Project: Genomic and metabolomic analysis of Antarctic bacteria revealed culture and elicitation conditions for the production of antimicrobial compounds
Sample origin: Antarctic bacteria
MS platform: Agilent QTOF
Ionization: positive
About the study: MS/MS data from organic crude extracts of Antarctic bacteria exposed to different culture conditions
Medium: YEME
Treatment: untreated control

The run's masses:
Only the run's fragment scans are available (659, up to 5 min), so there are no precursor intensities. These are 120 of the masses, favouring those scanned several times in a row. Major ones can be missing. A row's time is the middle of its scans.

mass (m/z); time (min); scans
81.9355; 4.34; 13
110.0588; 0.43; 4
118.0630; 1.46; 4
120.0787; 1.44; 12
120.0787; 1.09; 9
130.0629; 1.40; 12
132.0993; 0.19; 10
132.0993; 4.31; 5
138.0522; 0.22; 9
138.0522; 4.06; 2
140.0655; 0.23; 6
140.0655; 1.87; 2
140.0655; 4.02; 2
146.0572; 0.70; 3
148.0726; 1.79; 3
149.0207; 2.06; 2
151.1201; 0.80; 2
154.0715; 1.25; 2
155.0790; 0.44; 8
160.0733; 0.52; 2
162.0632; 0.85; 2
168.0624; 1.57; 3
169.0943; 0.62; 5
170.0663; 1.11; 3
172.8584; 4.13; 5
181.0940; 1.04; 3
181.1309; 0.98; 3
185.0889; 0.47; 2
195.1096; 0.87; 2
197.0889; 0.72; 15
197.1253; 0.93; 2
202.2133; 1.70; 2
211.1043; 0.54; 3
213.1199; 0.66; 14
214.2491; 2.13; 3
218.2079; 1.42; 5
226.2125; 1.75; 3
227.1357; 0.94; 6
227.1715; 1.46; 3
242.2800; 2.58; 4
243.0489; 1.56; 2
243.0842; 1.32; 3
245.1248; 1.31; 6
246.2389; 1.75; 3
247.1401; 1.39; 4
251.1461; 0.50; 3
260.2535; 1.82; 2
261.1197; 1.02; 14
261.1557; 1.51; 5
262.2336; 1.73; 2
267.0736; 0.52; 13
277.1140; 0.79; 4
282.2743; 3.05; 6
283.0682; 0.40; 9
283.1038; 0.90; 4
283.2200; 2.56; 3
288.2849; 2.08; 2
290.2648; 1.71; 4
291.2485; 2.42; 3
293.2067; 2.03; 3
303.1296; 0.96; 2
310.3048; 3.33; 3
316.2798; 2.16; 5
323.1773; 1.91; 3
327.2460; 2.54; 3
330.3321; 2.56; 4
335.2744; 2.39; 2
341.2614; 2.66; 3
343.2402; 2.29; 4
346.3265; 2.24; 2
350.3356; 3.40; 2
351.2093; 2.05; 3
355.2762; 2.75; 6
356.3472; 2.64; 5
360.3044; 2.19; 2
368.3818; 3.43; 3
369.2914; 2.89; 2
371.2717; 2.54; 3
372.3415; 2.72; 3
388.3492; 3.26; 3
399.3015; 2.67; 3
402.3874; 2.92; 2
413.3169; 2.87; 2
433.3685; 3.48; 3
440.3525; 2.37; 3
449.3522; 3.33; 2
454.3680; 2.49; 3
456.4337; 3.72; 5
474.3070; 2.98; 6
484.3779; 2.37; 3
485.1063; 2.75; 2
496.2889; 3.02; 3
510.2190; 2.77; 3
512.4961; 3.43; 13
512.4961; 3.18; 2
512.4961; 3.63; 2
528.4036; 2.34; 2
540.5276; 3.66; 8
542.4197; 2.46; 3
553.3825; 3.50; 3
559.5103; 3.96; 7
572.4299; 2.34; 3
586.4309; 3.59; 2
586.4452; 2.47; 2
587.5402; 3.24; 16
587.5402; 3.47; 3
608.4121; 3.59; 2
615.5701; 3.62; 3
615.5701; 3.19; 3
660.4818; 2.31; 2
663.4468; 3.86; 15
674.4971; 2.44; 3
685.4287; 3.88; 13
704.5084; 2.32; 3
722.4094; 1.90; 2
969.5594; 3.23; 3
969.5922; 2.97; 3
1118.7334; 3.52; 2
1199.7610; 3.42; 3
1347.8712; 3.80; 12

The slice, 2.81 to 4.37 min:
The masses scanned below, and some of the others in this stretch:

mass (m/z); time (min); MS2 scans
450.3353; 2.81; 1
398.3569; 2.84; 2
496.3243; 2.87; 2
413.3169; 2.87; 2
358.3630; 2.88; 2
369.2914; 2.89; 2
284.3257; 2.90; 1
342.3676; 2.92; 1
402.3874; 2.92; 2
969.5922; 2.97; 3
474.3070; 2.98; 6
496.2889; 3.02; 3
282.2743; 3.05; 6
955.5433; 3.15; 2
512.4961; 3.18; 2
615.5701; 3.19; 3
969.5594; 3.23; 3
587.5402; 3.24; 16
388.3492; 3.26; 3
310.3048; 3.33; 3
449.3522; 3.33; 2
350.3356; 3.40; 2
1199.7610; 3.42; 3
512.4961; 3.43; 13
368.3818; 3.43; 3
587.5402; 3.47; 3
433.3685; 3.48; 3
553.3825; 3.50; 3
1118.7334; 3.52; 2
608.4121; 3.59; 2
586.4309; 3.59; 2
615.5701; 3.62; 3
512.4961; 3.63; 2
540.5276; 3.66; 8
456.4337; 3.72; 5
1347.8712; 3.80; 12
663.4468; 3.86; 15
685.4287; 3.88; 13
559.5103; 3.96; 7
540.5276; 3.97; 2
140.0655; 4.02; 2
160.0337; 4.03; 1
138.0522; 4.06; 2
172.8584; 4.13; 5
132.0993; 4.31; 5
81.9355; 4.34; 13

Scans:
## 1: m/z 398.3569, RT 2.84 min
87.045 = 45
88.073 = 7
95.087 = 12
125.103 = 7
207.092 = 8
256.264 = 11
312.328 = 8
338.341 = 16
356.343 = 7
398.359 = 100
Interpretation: By mass alone: 95.087 C7H11+, 87.045 C4H7O2+.

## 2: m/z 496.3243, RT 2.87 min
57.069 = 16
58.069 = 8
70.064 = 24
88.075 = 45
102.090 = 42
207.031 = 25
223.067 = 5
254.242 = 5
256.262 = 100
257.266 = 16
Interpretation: By mass alone: 88.075 C4H10NO+, 70.064 C4H8N+, 57.069 C4H9+.

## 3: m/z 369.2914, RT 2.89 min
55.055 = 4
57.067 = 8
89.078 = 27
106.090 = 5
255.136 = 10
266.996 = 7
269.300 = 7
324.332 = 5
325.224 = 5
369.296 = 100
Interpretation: Likely siloxane background ion. A better scan would help confirm this. Confidence 0.93.

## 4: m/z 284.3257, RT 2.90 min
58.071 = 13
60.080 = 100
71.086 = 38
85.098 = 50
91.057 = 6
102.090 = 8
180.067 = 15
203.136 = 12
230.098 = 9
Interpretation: By mass alone: 71.086 C5H11+, 60.080 C3H10N+.

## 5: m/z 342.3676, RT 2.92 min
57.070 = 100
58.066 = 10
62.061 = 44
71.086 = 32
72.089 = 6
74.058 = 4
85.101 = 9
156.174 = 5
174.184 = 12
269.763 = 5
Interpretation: C22H48NO+; most likely C22H47NO as [M+H]+. No structure assigned. Confidence 0.73.
Fragment ions:
57.070 = C4H9+
58.066 = C3H8N+
62.061 = C2H8NO+
71.086 = C5H11+
74.058 = C3H8NO+
85.101 = C6H13+
156.174 = C10H22N+
174.184 = C10H24NO+

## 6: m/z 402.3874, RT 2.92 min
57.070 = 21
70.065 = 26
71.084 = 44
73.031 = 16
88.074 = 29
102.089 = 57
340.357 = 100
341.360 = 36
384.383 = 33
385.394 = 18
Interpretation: By mass alone: 71.084 C5H11+, 70.065 C4H8N+, 57.070 C4H9+.

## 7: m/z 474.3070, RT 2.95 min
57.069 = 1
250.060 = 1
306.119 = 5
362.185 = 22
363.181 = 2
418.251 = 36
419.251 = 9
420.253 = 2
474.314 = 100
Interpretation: Tentative composition C28H45NO3P+. Confidence 0.53.
Structure candidates for C28H44NO3P [M+H]+, most likely first:
CC(C)(C)c1ccc(OP(N)(=O)Oc2ccc(C(C)(C)C)cc2C(C)(C)C)c(C(C)(C)C)c1 (in silico), p=0.13
other, p=0.87
Fragment ions:
362.185 = C20H29NO3P+
418.251 = C24H37NO3P+ (C4H8 lost)
474.314 = C28H45NO3P+ (precursor)

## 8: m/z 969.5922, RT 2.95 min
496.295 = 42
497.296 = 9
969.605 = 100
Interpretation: Tentative composition C56H88N2NaO6P2+. This ion alone may not settle the call. Confidence 0.78.

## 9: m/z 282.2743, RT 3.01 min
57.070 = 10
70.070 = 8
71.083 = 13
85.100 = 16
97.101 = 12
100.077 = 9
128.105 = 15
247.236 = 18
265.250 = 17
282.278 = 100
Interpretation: Precursor loses H2O + NH3 to 247.236. By mass alone: 57.070 C4H9+.

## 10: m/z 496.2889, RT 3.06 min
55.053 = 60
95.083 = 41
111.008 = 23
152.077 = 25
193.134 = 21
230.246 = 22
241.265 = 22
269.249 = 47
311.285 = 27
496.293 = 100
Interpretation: Tentative composition C28H44NNaO3P+. This ion alone may not settle the call.

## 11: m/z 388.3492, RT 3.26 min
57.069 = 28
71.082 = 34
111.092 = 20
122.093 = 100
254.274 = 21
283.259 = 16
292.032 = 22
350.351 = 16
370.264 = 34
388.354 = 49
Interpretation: By mass alone: 111.092 C6H11N2+, 57.069 C4H9+.

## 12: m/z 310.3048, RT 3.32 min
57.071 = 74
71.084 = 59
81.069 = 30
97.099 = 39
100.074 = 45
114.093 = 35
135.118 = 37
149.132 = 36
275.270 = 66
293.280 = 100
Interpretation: Precursor loses NH3 to 293.280, H2O + NH3 to 275.270. By mass alone: 71.084 C5H11+, 57.071 C4H9+.

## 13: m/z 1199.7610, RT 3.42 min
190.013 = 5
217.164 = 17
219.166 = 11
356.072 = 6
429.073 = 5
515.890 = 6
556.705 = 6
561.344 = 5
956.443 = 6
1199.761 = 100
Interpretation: The ion is C73H108NaO12+. A better scan would help confirm this.

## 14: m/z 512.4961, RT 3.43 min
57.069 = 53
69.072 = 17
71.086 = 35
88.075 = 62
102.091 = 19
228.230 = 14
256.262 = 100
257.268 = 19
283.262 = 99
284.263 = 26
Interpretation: By mass alone: 88.075 C4H10NO+, 71.086 C5H11+, 57.069 C4H9+.

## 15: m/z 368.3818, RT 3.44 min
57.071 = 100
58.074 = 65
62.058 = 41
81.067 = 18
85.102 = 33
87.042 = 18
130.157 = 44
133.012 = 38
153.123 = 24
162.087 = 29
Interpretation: By mass alone: 85.102 C6H13+, 62.058 C2H8NO+, 57.071 C4H9+.

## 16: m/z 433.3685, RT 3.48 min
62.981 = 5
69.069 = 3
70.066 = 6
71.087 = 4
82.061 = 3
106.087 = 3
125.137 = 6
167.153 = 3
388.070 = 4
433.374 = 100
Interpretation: By mass alone: 106.087 C4H12NO2+, 70.066 C4H8N+, 69.069 C5H9+.

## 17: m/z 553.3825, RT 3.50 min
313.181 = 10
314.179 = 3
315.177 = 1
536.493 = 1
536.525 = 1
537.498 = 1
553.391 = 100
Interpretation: Tentative composition C30H58NaO5S+. Confidence 0.71.
Structure candidates for C30H58O5S [M+Na]+, most likely first:
Didodecyl 3,3'-sulphinylbispropionate, CCCCCCCCCCCCOC(=O)CC[S+]([O-])CCC(=O)OCCCCCCCCCCCC, p=0.37
other, p=0.63

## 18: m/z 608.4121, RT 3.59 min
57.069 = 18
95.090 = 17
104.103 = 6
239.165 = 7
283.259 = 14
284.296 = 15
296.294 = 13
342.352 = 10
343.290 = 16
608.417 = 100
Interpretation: Tentative composition C36H60NNaO3P+. This ion alone may not settle the call.

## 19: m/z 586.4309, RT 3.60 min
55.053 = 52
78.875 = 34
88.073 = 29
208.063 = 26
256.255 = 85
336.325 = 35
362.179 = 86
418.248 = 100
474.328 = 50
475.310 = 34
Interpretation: Tentative composition C36H61NO3P+. A better scan would help confirm this.

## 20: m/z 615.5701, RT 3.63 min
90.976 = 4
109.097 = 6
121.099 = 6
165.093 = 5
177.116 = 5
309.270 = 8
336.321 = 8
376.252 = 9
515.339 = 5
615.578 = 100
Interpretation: No annotation.

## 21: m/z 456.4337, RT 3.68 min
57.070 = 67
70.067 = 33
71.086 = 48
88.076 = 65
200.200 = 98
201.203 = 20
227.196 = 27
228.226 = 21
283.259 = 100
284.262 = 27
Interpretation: By mass alone: 88.076 C4H10NO+, 71.086 C5H11+, 57.070 C4H9+.

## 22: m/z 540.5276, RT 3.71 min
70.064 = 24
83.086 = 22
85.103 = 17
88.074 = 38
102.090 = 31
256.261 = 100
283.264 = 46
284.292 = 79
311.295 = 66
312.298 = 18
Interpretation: Tentative composition C34H70NO3+. A better scan would help confirm this. Confidence 0.86.
Fragment ions:
70.064 = C4H8N+
83.086 = C6H11+
88.074 = C4H10NO+
102.090 = C5H12NO+
256.261 = C16H34NO+
283.264 = C18H35O2+
284.292 = C18H38NO+
311.295 = C20H39O2+

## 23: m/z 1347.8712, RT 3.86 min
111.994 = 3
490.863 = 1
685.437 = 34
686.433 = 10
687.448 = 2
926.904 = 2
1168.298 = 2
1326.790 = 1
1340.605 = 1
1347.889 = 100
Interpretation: The ion is C84H126NaO8P2+. This ion alone may not settle the call.

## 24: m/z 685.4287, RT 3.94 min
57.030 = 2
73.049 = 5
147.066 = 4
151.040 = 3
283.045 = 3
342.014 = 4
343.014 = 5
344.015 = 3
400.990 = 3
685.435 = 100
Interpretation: The ion is C42H63NaO4P+. This ion alone may not settle the call.

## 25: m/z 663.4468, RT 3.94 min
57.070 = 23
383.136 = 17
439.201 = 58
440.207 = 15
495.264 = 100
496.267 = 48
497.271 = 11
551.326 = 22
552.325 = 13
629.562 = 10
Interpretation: Likely Tris(2,4-di-tert-butylphenyl)phosphate, CC(C)(C)c1ccc(OP(=O)(Oc2ccc(C(C)(C)C)cc2C(C)(C)C)Oc2ccc(C(C)(C)C)cc2C(C)(C)C)c(C(C)(C)C)c1 (C42H63O4P, [M+H]+). Confidence 0.80. Class: Organic phosphoric acids and derivatives.
Structure candidates for C42H63O4P [M+H]+, most likely first:
Tris(2,4-di-tert-butylphenyl)phosphate, CC(C)(C)c1ccc(OP(=O)(Oc2ccc(C(C)(C)C)cc2C(C)(C)C)Oc2ccc(C(C)(C)C)cc2C(C)(C)C)c(C(C)(C)C)c1, p=0.80
other, p=0.20
Fragment ions:
57.070 = C4H9+ (piece *C(C)(C)C)
383.136 = C22H24O4P+
439.201 = C26H32O4P+
495.264 = C30H40O4P+
551.326 = C34H48O4P+

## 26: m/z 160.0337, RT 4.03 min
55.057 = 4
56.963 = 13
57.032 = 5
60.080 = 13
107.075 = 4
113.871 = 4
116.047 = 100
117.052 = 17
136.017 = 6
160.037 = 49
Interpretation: By mass alone: 57.032 C3H5O+.

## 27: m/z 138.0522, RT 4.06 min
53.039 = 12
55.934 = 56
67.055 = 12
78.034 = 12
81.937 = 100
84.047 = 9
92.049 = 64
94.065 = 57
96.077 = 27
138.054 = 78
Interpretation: The ion is C7H8NO2+.

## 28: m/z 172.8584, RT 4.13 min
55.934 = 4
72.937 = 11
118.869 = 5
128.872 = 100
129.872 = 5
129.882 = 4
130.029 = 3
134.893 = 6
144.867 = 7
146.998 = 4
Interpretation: Likely inorganic or metal-containing ion. Confidence 0.80.

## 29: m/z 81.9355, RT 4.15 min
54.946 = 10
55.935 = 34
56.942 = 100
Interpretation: Likely inorganic or metal-containing ion. Confidence 0.80.

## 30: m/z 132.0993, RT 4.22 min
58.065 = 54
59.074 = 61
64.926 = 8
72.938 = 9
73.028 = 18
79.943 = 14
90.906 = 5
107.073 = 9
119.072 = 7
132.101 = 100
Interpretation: By mass alone: 58.065 C3H8N+.

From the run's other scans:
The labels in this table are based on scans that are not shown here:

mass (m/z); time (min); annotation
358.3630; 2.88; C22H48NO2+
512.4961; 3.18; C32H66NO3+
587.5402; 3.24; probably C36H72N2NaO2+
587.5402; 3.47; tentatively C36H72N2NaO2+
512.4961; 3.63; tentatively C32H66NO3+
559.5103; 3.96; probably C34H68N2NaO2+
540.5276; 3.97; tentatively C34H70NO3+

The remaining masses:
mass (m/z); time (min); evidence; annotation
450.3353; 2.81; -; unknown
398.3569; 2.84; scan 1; unknown
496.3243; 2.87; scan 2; unknown
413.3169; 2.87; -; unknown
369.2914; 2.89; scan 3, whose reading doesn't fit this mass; unknown
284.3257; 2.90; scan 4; unknown
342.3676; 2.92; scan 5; probably C22H47NO [M+H]+
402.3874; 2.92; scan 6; unknown
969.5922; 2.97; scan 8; tentatively C56H88N2NaO6P2+
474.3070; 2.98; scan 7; tentatively C28H45NO3P+
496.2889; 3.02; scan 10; tentatively C28H44NNaO3P+
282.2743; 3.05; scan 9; unknown
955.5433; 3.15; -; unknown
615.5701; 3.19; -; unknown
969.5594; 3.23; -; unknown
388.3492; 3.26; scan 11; unknown
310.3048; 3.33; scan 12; unknown
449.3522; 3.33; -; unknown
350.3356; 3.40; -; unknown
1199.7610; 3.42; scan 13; probably C73H108NaO12+
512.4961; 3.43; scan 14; unknown
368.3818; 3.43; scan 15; unknown
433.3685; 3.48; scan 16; unknown
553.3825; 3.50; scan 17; tentatively C30H58NaO5S+
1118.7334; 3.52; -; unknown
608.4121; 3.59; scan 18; tentatively C36H60NNaO3P+
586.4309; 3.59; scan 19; tentatively C36H61NO3P+
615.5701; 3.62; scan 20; unknown
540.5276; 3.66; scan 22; tentatively C34H70NO3+
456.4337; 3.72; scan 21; unknown
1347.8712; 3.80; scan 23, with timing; probably [2M+Na]+ of the molecule that gives 663.4468 (likely Tris(2,4-di-tert-butylphenyl)phosphate), usually a lab contaminant
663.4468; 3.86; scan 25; likely Tris(2,4-di-tert-butylphenyl)phosphate, C42H63O4P [M+H]+, usually a lab contaminant
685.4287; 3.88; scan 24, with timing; probably [M+Na]+ of the molecule that gives 663.4468 (likely Tris(2,4-di-tert-butylphenyl)phosphate), usually a lab contaminant
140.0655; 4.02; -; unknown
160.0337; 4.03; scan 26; unknown
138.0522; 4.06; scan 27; probably C7H8NO2+
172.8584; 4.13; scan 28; probably an inorganic or metal-containing ion
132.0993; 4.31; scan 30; unknown
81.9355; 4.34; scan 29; probably an inorganic or metal-containing ion

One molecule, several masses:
- At 3.86 min, 3 masses probably come from one molecule, likely Tris(2,4-di-tert-butylphenyl)phosphate (C42H63O4P), usually a lab contaminant: 663.4468 [M+H]+, 685.4287 [M+Na]+ and 1347.8712 [2M+Na]+.